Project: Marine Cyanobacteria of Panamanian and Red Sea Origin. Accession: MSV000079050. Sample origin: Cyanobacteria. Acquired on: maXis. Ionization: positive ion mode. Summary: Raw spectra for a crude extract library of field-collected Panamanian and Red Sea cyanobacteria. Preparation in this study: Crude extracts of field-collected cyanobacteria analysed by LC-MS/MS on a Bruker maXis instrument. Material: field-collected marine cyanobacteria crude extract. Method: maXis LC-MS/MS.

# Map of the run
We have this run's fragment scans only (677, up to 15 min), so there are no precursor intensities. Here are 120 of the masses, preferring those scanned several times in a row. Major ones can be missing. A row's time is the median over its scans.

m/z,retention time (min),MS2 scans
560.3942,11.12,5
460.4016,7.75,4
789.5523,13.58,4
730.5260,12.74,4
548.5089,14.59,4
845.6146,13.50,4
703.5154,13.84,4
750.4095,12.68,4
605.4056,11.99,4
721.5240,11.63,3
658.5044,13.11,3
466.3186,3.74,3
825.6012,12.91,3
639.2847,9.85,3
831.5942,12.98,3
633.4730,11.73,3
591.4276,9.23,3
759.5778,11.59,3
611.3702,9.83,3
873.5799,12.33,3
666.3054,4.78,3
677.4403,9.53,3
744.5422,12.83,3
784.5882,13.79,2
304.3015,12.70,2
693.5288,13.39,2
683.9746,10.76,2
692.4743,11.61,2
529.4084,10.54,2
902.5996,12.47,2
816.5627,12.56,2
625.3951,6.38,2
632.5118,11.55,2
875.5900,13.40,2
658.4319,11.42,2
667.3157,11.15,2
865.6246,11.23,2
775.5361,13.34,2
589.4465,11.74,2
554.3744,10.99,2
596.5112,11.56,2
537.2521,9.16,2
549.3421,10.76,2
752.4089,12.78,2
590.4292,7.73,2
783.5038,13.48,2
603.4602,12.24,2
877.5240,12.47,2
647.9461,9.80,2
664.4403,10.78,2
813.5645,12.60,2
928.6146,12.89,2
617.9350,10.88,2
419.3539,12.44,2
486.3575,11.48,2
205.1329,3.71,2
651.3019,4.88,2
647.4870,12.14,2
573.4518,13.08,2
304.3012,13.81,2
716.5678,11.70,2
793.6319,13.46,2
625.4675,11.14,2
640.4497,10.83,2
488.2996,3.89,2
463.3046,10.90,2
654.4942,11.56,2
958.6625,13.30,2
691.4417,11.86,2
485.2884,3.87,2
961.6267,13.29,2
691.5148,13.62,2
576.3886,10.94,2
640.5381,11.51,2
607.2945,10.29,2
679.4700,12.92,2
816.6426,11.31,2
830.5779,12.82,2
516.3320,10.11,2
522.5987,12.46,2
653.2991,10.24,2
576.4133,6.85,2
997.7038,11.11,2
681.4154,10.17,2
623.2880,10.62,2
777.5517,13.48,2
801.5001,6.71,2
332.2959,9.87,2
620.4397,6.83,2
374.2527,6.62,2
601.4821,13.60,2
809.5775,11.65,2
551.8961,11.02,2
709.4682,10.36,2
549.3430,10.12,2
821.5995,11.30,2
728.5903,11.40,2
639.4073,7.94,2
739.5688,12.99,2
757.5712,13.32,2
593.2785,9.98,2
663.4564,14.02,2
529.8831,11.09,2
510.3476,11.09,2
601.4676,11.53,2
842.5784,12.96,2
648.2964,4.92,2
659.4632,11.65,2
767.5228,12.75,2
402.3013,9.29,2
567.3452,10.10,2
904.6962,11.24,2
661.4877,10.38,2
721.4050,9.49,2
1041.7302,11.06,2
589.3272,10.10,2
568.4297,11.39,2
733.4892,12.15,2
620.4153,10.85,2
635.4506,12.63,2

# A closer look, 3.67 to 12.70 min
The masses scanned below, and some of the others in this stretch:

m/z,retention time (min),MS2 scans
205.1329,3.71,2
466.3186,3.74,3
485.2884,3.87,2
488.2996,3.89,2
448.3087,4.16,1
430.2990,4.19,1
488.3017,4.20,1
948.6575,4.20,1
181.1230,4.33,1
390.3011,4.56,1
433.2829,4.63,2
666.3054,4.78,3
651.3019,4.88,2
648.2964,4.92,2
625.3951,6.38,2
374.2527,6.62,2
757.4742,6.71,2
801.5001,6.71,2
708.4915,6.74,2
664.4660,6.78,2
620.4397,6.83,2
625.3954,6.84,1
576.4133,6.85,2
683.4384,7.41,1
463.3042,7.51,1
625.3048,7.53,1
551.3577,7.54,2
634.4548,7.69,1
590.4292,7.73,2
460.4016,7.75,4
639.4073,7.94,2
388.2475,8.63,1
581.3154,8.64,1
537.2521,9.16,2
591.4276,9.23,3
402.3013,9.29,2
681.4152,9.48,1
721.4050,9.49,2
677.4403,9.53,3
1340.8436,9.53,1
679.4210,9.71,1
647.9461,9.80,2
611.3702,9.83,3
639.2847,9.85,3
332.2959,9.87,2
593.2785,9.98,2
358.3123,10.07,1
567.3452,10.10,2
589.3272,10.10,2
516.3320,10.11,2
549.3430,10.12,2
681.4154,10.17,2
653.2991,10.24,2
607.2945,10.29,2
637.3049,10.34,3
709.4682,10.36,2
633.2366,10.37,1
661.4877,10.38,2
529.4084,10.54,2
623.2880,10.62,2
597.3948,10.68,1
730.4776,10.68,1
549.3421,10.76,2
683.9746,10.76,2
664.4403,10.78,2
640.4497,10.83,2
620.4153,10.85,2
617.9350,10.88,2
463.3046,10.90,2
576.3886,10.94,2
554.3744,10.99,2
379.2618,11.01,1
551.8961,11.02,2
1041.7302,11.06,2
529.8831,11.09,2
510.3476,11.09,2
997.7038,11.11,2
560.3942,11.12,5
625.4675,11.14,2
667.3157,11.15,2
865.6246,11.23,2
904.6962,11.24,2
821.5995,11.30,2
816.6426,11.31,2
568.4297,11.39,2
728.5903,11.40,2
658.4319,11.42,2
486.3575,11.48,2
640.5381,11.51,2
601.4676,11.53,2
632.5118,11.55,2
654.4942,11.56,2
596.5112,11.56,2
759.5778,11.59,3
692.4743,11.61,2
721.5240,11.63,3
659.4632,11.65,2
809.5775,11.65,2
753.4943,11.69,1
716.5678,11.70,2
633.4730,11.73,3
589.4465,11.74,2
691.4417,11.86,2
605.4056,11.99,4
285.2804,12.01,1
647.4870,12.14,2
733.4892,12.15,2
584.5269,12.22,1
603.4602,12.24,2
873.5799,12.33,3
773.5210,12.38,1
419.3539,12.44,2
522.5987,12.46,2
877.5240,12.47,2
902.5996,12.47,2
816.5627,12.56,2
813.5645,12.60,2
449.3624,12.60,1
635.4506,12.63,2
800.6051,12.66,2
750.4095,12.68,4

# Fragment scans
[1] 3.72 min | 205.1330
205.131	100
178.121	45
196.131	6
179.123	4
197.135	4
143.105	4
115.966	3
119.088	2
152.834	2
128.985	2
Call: Tentative composition C10H18N2NaO+. This scan alone may not settle the call.
Assigned peaks:
- 178.121 = C9H17NNaO+
- 205.131 = precursor

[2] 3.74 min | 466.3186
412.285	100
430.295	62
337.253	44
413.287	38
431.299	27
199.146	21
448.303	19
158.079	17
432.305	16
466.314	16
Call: Likely glycocholic acid, CC(CCC(=O)NCC(=O)O)C1CCC2C3C(O)CC4CC(O)CCC4(C)C3CC(O)C12C (C26H43NO6, [M+H]+). Class: Steroids and steroid derivatives.
Assigned peaks:
- 199.146 = C15H19+
- 337.253 = C24H33O+
- 412.285 = C26H38NO3+
- 430.295 = C26H40NO4+
- 448.303 = C26H42NO5+
- 466.314 = precursor
Structure candidates for C26H43NO6 [M+H]+, most likely first:
- glycocholic acid, CC(CCC(=O)NCC(=O)O)C1CCC2C3C(O)CC4CC(O)CCC4(C)C3CC(O)C12C 87%
- not listed 13%

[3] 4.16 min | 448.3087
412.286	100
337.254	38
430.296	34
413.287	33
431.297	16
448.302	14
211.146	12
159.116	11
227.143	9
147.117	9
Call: [M+H-H2O]+ of C26H43NO6; best candidate, uncertain: glycocholic acid, CC(CCC(=O)NCC(=O)O)C1CCC2C3C(O)CC4CC(O)CCC4(C)C3CC(O)C12C. Class: Steroids and steroid derivatives.
Assigned peaks:
- 147.117 = C11H15+
- 159.116 = C12H15+
- 211.146 = C16H19+
- 227.143 = C16H19O+
- 337.254 = C24H33O+
- 412.286 = C26H38NO3+
- 430.296 = C26H40NO4+
- 448.302 = precursor
Structure candidates, most likely first:
- glycocholic acid, CC(CCC(=O)NCC(=O)O)C1CCC2C3C(O)CC4CC(O)CCC4(C)C3CC(O)C12C as [M+H-H2O]+ 60%
- 7-oxo-glycolithocholate, CC(CCC(=O)NCC(=O)O)C1CCC2C3C(=O)CC4CC(O)CCC4(C)C3CCC12C as [M+H]+ 7%
- not listed 33%

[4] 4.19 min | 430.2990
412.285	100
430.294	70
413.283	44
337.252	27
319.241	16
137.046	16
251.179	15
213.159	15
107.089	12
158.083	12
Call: Elutes with scan 3, and together they fit one molecule, C26H43NO6, as [M+H-H2O]+ there and [M+H-2H2O]+ here. The ion is then C26H40NO4+.
Assigned peaks:
- 158.083 = C7H12NO3+
- 251.179 = C19H23+
- 319.241 = C24H31+
- 337.252 = C24H33O+
- 412.285 = C26H38NO3+
- 430.294 = precursor

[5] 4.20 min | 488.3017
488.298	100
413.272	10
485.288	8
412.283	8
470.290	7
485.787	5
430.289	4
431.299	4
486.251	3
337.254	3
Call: Comes out with scan 3, and the two masses fit one molecule, C26H43NO6, as [M+H-H2O]+ there and [M+Na]+ here. [M+Na]+ of C26H43NO6; a weak lead is glycocholic acid, CC(CCC(=O)NCC(=O)O)C1CCC2C3C(O)CC4CC(O)CCC4(C)C3CC(O)C12C or something close to it. Class: Steroids and steroid derivatives.
Assigned peaks:
- 413.272 = C26H37O4+
- 430.289 = C24H41NNaO4+
- 470.290 = C26H41NNaO5+
- 488.298 = precursor

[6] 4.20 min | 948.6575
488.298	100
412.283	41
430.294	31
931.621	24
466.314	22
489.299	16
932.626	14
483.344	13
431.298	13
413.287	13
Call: Comes out with scan 3, and together they fit one molecule, C26H43NO6, as [M+H-H2O]+ there and [2M+NH4]+ here. [2M+NH4]+ of C26H43NO6; a weak lead is glycocholic acid, CC(CCC(=O)NCC(=O)O)C1CCC2C3C(O)CC4CC(O)CCC4(C)C3CC(O)C12C or something close to it. Another ion of the same compound would help confirm this.
Assigned peaks:
- 931.621 = C52H87N2O12+
- 932.626 = C51H86N3O12+

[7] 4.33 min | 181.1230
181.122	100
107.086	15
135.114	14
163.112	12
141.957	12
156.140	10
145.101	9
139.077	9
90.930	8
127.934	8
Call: Likely formula C11H16O2 ([M+H]+, ion C11H17O2+).

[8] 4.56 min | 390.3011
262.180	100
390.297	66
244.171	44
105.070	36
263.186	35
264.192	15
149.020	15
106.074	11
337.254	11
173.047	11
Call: Tentative composition C24H40NO3+.
Assigned peaks:
- 105.070 = C8H9+
- 244.171 = C16H22NO+
- 262.180 = C16H24NO2+
- 337.254 = C24H33O+
- 390.297 = precursor

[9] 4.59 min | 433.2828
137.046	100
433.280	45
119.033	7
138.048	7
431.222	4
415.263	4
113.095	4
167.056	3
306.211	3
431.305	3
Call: Tentative composition C23H37N4O4+.
Assigned peaks:
- 137.046 = C5H5N4O+
- 433.280 = precursor

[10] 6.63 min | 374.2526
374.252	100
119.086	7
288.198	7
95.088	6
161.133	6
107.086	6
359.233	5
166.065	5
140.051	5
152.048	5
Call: [M+H]+ of C23H35NOS; a weak lead is Curacin A, C=CCC(CCC(C)=CC=CCCC=CC1CSC(C2CC2C)=N1)OC or something close to it.
Assigned peaks:
- 107.086 = C8H11+
- 119.086 = C9H11+
- 152.048 = C11H6N+
- 161.133 = C12H17+
- 166.065 = C12H8N+
- 374.252 = precursor
Structure candidates for C23H35NOS [M+H]+, most likely first:
- Curacin A, C=CCC(CCC(C)=CC=CCCC=CC1CSC(C2CC2C)=N1)OC 38%
- C=C1C=C2C(CSCCN)CC3C4CCC(=O)C4(C)CCC3C2(C)CC1 5%
- CC#CCC(C)CC=CC1CCC2CC(=CCCCC(=O)NSC)CC12 5%
- not listed 52%

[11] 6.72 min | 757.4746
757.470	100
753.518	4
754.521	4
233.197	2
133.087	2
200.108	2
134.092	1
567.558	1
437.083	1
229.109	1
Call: Ion formula C38H70NaO13+; adduct and structure open. Another ion of the same compound would help confirm this.

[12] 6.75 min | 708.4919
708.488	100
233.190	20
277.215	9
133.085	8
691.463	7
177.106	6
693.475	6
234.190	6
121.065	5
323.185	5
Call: Likely formula C36H66O12 ([M+NH4]+, ion C36H70NO12+).
Assigned peaks:
- 121.065 = C8H9O+
- 133.085 = C6H13O3+
- 233.190 = C16H25O+
- 277.215 = C18H29O2+
- 323.185 = C18H27O5+
- 691.463 = C36H67O12+
- 708.488 = precursor
Structure candidates for C36H66O12 [M+NH4]+, most likely first:
- CCCCCCCCc1ccc(OCCOCCOCCOCCOCCOCCOCCOCCOCCOCCOCCO)cc1 48%
- Octoxynol-11, CC(C)(C)CC(C)(C)c1ccc(OCCOCCOCCOCCOCCOCCOCCOCCOCCOCCOCCO)cc1 16%
- not listed 36%

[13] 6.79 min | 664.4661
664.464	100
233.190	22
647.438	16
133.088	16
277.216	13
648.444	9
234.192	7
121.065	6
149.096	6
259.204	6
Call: [M+NH4]+ of C34H62O11; best candidate, uncertain: Oxtoxynol-10, CC(C)(C)CC(C)(C)c1ccc(OCCOCCOCCOCCOCCOCCOCCOCCOCCOCCO)cc1. Class: Benzene and substituted derivatives.
Assigned peaks:
- 121.065 = C8H9O+
- 133.088 = C6H13O3+
- 149.096 = C10H13O+
- 233.190 = C16H25O+
- 259.204 = C18H27O+
- 277.216 = C18H29O2+
- 647.438 = C34H63O11+
- 664.464 = precursor
Structure candidates for C34H62O11 [M+NH4]+, most likely first:
- Oxtoxynol-10, CC(C)(C)CC(C)(C)c1ccc(OCCOCCOCCOCCOCCOCCOCCOCCOCCOCCO)cc1 55%
- CCCCCCCCc1ccc(OCCOCCOCCOCCOCCOCCOCCOCCOCCOCCO)cc1 10%
- CCCCCC(C)(C)c1ccc(OCCOCCOCCOCCOCCOCCOCCOCCOCCOCCO)cc1 4%
- not listed 31%

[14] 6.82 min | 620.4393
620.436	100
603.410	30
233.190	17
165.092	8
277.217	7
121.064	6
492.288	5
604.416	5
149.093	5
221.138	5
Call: [M+NH4]+ of C32H58O10; best candidate, uncertain: Igepal CA, CC(C)(C)CC(C)(C)c1ccc(OCCOCCOCCOCCOCCOCCOCCOCCOCCO)cc1. Class: Benzene and substituted derivatives.
Assigned peaks:
- 121.064 = C8H9O+
- 165.092 = C10H13O2+
- 221.138 = C10H21O5+
- 233.190 = C16H25O+
- 277.217 = C18H29O2+
- 603.410 = C32H59O10+
- 620.436 = precursor
Structure candidates for C32H58O10 [M+NH4]+, most likely first:
- Igepal CA, CC(C)(C)CC(C)(C)c1ccc(OCCOCCOCCOCCOCCOCCOCCOCCOCCO)cc1 55%
- CCCCCCCCc1ccc(OCCOCCOCCOCCOCCOCCOCCOCCOCCO)cc1 13%
- not listed 32%

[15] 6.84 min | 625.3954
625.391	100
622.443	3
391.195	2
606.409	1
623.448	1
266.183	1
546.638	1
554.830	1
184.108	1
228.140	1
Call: Appears at about the same time as scan 14, and the two masses fit one molecule, C32H58O10, as [M+NH4]+ there and [M+Na]+ here. The ion is then C32H58NaO10+.

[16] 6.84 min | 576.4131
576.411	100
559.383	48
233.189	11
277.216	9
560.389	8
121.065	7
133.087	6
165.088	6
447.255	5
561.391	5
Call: Likely Anapoe-X-114, CC(C)(C)CC(C)(C)c1ccc(OCCOCCOCCOCCOCCOCCOCCOCCO)cc1 (C30H54O9, [M+NH4]+). Class: Benzene and substituted derivatives.
Assigned peaks:
- 121.065 = C8H9O+
- 133.087 = C6H13O3+ from *CCOCCOCCO
- 233.189 = C16H25O+ from *CCOc1ccc(C(C)(C)CC(C)(C)C)cc1
- 277.216 = C18H29O2+ from *CCOCCOc1ccc(C(C)(C)CC(C)(C)C)cc1
- 447.255 = C22H39O9+ from *c1ccc(OCCOCCOCCOCCOCCOCCOCCOCCO)cc1
- 559.383 = C30H55O9+
- 576.411 = precursor
Structure candidates for C30H54O9 [M+NH4]+, most likely first:
- Anapoe-X-114, CC(C)(C)CC(C)(C)c1ccc(OCCOCCOCCOCCOCCOCCOCCOCCO)cc1 71%
- CCCCCCCCc1ccc(OCCOCCOCCOCCOCCOCCOCCOCCO)cc1 4%
- not listed 25%

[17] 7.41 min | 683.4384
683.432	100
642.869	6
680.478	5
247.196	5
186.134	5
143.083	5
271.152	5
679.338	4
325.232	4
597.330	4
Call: Tentative composition C35H64NaO11+. Another ion of the same compound would help confirm this.

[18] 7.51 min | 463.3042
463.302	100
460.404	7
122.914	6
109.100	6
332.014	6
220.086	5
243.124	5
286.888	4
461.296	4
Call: Tentative composition C27H43O6+. This scan alone may not settle the call.

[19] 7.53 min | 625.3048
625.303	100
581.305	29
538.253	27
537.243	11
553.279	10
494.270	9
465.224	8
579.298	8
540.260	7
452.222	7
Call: Likely formula C36H40N4O6 ([M+H]+, ion C36H41N4O6+).

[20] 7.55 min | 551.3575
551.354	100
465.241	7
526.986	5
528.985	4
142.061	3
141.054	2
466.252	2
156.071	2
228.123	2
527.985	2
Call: Tentative composition C31H51O8+. This scan alone may not settle the call.

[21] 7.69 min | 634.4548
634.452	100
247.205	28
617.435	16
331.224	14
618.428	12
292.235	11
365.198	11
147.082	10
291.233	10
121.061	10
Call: Tentative composition C33H64NO10+.
Assigned peaks:
- 147.082 = C10H11O+
- 247.205 = C17H27O+
- 291.233 = C19H31O2+
- 331.224 = C21H31O3+
- 618.428 = C32H60NO10+
- 634.452 = precursor

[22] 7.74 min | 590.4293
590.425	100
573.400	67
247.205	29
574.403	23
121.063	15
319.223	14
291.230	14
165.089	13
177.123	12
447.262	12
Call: [M+NH4]+ of C31H56O9; best candidate, uncertain: CCCCCCCCCc1ccc(OCCOCCOCCOCCOCCOCCOCCOCCO)cc1. This scan alone may not settle the call.
Assigned peaks:
- 121.063 = C8H9O+
- 165.089 = C10H13O2+
- 247.205 = C17H27O+
- 291.230 = C19H31O2+
- 319.223 = C20H31O3+
- 447.262 = C22H39O9+
- 573.400 = C31H57O9+
- 590.425 = precursor
Structure candidates for C31H56O9 [M+NH4]+, most likely first:
- CCCCCCCCCc1ccc(OCCOCCOCCOCCOCCOCCOCCOCCO)cc1 53%
- not listed 47%

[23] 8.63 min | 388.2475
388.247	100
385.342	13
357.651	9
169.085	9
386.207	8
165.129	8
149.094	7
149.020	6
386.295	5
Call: Tentative composition C21H35NNaO4+. Another ion of the same compound would help confirm this.

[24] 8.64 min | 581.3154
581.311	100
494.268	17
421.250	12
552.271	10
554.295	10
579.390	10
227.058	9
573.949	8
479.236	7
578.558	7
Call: Likely formula C35H40N4O4 ([M+H]+, ion C35H41N4O4+). This scan alone may not settle the call.
Assigned peaks:
- 479.236 = C31H31N2O3+
- 494.268 = C33H36NO3+
- 554.295 = C34H40N3O4+
- 581.311 = precursor

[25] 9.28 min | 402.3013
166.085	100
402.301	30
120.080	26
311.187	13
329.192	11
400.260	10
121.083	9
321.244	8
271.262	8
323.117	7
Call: Likely the lipid FA 16:1 amide of phenylalanine (C25H39NO3, [M+H]+).
Assigned peaks:
- 120.080 = C8H10N+
- 166.085 = C9H12NO2+
- 271.262 = C17H35O2+
- 321.244 = C20H33O3+
- 402.301 = precursor

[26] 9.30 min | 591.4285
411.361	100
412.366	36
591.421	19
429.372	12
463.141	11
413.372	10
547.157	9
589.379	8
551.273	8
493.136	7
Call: Likely formula C35H58O7 ([M+H]+, ion C35H59O7+). This scan alone may not settle the call.
Assigned peaks:
- 411.361 = C29H47O+
- 429.372 = C29H49O2+
- 591.421 = precursor
Structure candidates for C35H58O7 [M+H]+, most likely first:
- CCC(CCC(C)C1CCC2C3C(=O)C=C4CC(OC5OC(CO)C(O)C(O)C5O)CCC4(C)C3CCC12C)C(C)C 33%
- not listed 67%

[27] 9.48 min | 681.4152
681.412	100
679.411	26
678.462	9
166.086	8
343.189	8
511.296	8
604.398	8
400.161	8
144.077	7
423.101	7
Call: Ion formula C42H58NaO6+; adduct and structure open. Class: Prenol lipids. Another ion of the same compound would help confirm this.

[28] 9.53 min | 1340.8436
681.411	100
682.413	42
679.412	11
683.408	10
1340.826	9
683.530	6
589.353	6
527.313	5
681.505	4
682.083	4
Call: Tentative composition C84H116NaO12+. The selected precursor is its M+1 isotope peak.

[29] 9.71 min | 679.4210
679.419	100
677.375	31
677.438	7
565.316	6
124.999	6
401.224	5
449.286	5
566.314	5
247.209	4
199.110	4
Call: Ion formula C39H60NaO8+; adduct and structure open. Another ion of the same compound would help confirm this.

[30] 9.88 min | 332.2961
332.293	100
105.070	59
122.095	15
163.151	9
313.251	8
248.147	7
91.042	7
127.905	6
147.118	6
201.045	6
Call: [M+H]+ of C22H37NO; a weak lead is phenylethylamide 331, CCCCCCCCCCCCCC(=O)NCCc1ccccc1 or something close to it.
Assigned peaks:
- 105.070 = C8H9+
- 147.118 = C11H15+
- 332.293 = precursor
Structure candidates for C22H37NO [M+H]+, most likely first:
- phenylethylamide 331, CCCCCCCCCCCCCC(=O)NCCc1ccccc1 31%
- not listed 69%

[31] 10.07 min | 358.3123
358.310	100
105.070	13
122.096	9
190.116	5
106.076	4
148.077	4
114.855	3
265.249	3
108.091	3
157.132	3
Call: Tentative composition C24H40NO+.
Assigned peaks:
- 105.070 = C8H9+
- 122.096 = C8H12N+
- 148.077 = C9H10NO+
- 358.310 = precursor

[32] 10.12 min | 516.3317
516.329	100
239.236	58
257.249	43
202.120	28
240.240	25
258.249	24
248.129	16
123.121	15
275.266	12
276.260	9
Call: Likely formula C28H47NO6 ([M+Na]+, ion C28H47NNaO6+). This scan alone may not settle the call.
Assigned peaks:
- 202.120 = C11H17NNaO+
- 239.236 = C16H31O+
- 248.129 = C14H18NO3+
- 257.249 = C16H33O2+
- 516.329 = precursor

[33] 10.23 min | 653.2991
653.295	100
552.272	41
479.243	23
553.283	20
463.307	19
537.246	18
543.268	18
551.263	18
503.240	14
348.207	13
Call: Tentative composition C37H41N4O7+. This scan alone may not settle the call.
Assigned peaks:
- 348.207 = C22H26N3O+
- 537.246 = C32H33N4O4+
- 551.263 = C33H35N4O4+
- 553.283 = C33H37N4O4+
- 653.295 = precursor

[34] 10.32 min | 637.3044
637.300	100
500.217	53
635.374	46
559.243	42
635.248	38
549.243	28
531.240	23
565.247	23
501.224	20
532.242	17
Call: Tentative composition C37H41N4O6+.
Assigned peaks:
- 531.240 = C33H31N4O3+
- 549.243 = C34H33N2O5+
- 565.247 = C33H33N4O5+
- 637.300 = precursor
Structure candidates for C37H40N4O6 [M+H]+, most likely first:
- C=Cc1c2[nH]c(c1C)C=C1NC(=C3c4[nH]c(c(C)c4C(=O)C3C(=O)OC)C=c3[nH]c(c(C=O)c3CC)=C2)C(CCC(=O)OCC)C1C 43%
- not listed 57%

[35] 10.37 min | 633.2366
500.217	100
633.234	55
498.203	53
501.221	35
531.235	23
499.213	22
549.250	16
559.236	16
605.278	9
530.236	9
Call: Tentative composition C32H34N8NaO3S+. This scan alone may not settle the call.
Assigned peaks:
- 559.236 = C30H32N8NaS+
- 633.234 = precursor
Structure candidates for C32H34N8O3S [M+Na]+, most likely first:
- COc1cc2c(cc1Nc1nc(Nc3ccccc3S(=O)(=O)N3CCCC3)c3c(-c4cccnc4)c[nH]c3n1)CN(C)CC2 10%
- not listed 90%

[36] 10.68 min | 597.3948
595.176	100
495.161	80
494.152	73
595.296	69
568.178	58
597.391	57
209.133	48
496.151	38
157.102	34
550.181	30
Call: Tentative composition C40H53O4+.

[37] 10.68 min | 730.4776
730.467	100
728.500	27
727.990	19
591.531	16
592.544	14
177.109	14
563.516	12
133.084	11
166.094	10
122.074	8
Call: Tentative composition C37H74KNO8P+. Another ion of the same compound would help confirm this.

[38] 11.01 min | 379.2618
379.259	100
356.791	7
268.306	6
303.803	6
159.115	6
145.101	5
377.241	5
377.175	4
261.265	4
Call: Tentative composition C24H36NaO2+. Another ion of the same compound would help confirm this.

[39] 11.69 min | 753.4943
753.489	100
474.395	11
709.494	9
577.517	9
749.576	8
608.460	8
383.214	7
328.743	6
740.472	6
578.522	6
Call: Tentative composition C40H74KO10+. Another ion of the same compound would help confirm this.
Assigned peaks:
- 383.214 = C26H32K+
- 709.494 = C39H74KO8+
- 753.489 = precursor

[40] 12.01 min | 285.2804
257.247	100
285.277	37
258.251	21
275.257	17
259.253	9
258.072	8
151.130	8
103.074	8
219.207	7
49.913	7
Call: Likely formula C18H36O2 ([M+H]+, ion C18H37O2+). Class: Fatty Acyls. This scan alone may not settle the call.
Assigned peaks:
- 103.074 = C5H11O2+
- 257.247 = C16H33O2+
- 285.277 = precursor
Structure candidates for C18H36O2 [M+H]+, most likely first:
- ethyl hexadecanoate, CCCCCCCCCCCCCCCC(=O)OCC 13%
- not listed 87%

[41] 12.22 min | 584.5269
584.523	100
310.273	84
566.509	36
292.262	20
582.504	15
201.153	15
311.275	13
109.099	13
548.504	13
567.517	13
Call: Tentative composition C35H70NO5+.
Assigned peaks:
- 292.262 = C19H34NO+
- 310.273 = C19H36NO2+
- 548.504 = C35H66NO3+
- 566.509 = C35H68NO4+
- 584.523 = precursor

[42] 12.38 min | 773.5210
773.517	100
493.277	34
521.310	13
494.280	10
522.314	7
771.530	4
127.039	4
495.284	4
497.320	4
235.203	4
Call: Likely siloxane background ion. This scan alone may not settle the call.

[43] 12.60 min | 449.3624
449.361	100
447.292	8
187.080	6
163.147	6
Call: Tentative composition C28H49O4+.

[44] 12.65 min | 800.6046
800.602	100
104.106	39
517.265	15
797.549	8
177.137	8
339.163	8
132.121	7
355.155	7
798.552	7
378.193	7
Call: Tentative composition C48H82NO8+.
Assigned peaks:
- 104.106 = C5H14NO+
- 355.155 = C21H23O5+
- 378.193 = C20H28NO6+
- 800.602 = precursor

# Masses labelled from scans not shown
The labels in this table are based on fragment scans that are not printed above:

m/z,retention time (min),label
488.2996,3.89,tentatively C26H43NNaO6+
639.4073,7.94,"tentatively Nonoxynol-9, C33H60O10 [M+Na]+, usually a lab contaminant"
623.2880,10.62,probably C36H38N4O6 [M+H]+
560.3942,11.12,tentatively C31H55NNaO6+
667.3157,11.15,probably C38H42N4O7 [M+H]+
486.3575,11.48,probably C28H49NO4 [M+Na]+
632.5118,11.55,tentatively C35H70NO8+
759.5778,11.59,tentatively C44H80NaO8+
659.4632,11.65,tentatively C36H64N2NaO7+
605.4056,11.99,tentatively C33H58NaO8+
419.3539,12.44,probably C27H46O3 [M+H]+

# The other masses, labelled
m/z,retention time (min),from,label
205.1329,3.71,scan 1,tentatively C10H18N2NaO+
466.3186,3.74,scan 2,"likely glycocholic acid, C26H43NO6 [M+H]+"
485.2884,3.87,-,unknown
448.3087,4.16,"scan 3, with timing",probably [M+H-H2O]+ of the molecule that gives 488.3017 (tentatively glycocholic acid or an isomer)
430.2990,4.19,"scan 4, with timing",probably [M+H-2H2O]+ of the molecule that gives 488.3017 (tentatively glycocholic acid or an isomer)
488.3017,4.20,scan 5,"tentatively glycocholic acid or an isomer, C26H43NO6 [M+Na]+"
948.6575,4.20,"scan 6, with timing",probably [2M+NH4]+ of the molecule that gives 488.3017 (tentatively glycocholic acid or an isomer)
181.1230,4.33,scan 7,probably C11H16O2 [M+H]+
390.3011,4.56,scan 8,tentatively C24H40NO3+
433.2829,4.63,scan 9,tentatively C23H37N4O4+
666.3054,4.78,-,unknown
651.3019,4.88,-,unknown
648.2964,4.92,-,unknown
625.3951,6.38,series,"probably an ethoxylated polymer, one of a series with steps of C2H4O"
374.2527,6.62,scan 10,"tentatively Curacin A or an isomer, C23H35NOS [M+H]+"
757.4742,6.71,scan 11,probably C38H70NaO13+
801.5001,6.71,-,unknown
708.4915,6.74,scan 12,probably C36H66O12 [M+NH4]+
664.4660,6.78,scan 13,"tentatively Oxtoxynol-10, C34H62O11 [M+NH4]+, usually a lab contaminant"
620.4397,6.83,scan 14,"tentatively Igepal CA, C32H58O10 [M+NH4]+, usually a lab contaminant"
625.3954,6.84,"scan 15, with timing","probably [M+Na]+ of the molecule that gives 620.4397 (tentatively Igepal CA), usually a lab contaminant"
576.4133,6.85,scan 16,"likely Anapoe-X-114, C30H54O9 [M+NH4]+, usually a lab contaminant"
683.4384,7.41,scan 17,tentatively C35H64NaO11+
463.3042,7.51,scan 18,tentatively C27H43O6+
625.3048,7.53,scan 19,probably C36H40N4O6 [M+H]+
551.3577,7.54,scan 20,tentatively C31H51O8+
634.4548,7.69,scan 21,tentatively C33H64NO10+
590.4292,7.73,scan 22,"tentatively CCCCCCCCCc1ccc(OCCOCCOCCOCCOCCOCCOCCOCCO)cc1, C31H56O9 [M+NH4]+, usually a lab contaminant"
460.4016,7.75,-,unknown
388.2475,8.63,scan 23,tentatively C21H35NNaO4+
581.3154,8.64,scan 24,probably C35H40N4O4 [M+H]+
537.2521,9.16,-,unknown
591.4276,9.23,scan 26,probably C35H58O7 [M+H]+
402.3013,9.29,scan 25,"likely FA 16:1 amide of phenylalanine, C25H39NO3 [M+H]+"
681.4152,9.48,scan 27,probably C42H58NaO6+
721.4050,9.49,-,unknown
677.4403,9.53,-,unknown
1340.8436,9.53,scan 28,perhaps an isotope peak of C84H116NaO12+
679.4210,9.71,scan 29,probably C39H60NaO8+
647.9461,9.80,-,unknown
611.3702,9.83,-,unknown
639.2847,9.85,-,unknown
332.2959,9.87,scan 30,"tentatively phenylethylamide 331 or an isomer, C22H37NO [M+H]+"
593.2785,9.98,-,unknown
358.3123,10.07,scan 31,tentatively C24H40NO+
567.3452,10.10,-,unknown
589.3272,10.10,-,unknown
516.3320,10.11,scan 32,probably C28H47NO6 [M+Na]+
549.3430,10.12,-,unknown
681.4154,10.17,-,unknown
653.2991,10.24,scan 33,tentatively C37H41N4O7+
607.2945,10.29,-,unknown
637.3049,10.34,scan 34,tentatively C37H41N4O6+
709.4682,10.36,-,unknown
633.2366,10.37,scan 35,tentatively C32H34N8NaO3S+
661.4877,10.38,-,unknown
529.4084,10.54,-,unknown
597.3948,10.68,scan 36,tentatively C40H53O4+
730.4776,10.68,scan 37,"tentatively C37H74KNO8P+, in a PEG-type series, so probably a contaminant"
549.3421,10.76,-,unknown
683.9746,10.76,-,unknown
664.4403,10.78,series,"probably an ethoxylated polymer, one of a series with steps of C2H4O"
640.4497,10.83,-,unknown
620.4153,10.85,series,"probably an ethoxylated polymer, one of a series with steps of C2H4O"
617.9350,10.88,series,"probably an ethoxylated polymer, one of a series with steps of C2H4O"
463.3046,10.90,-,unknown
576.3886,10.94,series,"probably an ethoxylated polymer, one of a series with steps of C2H4O"
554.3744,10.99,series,"probably an ethoxylated polymer, one of a series with steps of C2H4O"
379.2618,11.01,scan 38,tentatively C24H36NaO2+
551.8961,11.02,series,"probably an ethoxylated polymer, one of a series with steps of C2H4O"
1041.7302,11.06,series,"probably an ethoxylated polymer, one of a series with steps of C2H4O"
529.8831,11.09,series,"probably an ethoxylated polymer, one of a series with steps of C2H4O"
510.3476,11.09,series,"probably an ethoxylated polymer, one of a series with steps of C2H4O"
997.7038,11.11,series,"probably an ethoxylated polymer, one of a series with steps of C2H4O"
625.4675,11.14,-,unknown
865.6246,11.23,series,"probably an ethoxylated polymer, one of a series with steps of C2H4O"
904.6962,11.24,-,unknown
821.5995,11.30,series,"probably an ethoxylated polymer, one of a series with steps of C2H4O"
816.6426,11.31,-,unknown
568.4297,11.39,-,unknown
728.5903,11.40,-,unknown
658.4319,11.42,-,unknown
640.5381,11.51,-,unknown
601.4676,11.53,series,"probably an ethoxylated polymer, one of a series with steps of C2H4O"
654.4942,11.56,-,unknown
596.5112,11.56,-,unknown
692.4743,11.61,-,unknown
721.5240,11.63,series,"probably an ethoxylated polymer, one of a series with steps of C2H4O"
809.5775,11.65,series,"probably an ethoxylated polymer, one of a series with steps of C2H4O"
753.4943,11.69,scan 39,tentatively C40H74KO10+
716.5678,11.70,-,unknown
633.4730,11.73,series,"probably an ethoxylated polymer, one of a series with steps of C2H4O"
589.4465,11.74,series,"probably an ethoxylated polymer, one of a series with steps of C2H4O"
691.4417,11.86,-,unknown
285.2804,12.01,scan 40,probably C18H36O2 [M+H]+
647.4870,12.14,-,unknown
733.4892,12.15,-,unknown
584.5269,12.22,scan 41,tentatively C35H70NO5+
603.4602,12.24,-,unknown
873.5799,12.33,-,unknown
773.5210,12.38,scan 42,probably a siloxane background ion
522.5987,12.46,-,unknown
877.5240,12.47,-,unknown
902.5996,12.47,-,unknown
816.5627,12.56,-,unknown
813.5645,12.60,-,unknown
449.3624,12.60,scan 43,tentatively C28H49O4+
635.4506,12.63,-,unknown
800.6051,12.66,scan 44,tentatively C48H82NO8+
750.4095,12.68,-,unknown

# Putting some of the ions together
- At 4.20 min, 4 masses probably come from one molecule, tentatively glycocholic acid or an isomer (C26H43NO6): 488.3017 [M+Na]+, 448.3087 [M+H-H2O]+, 430.2990 [M+H-2H2O]+ and 948.6575 [2M+NH4]+.
- At 6.83 min, 2 masses probably come from one molecule, tentatively Igepal CA (C32H58O10), usually a lab contaminant: 620.4397 [M+NH4]+ and 625.3954 [M+Na]+.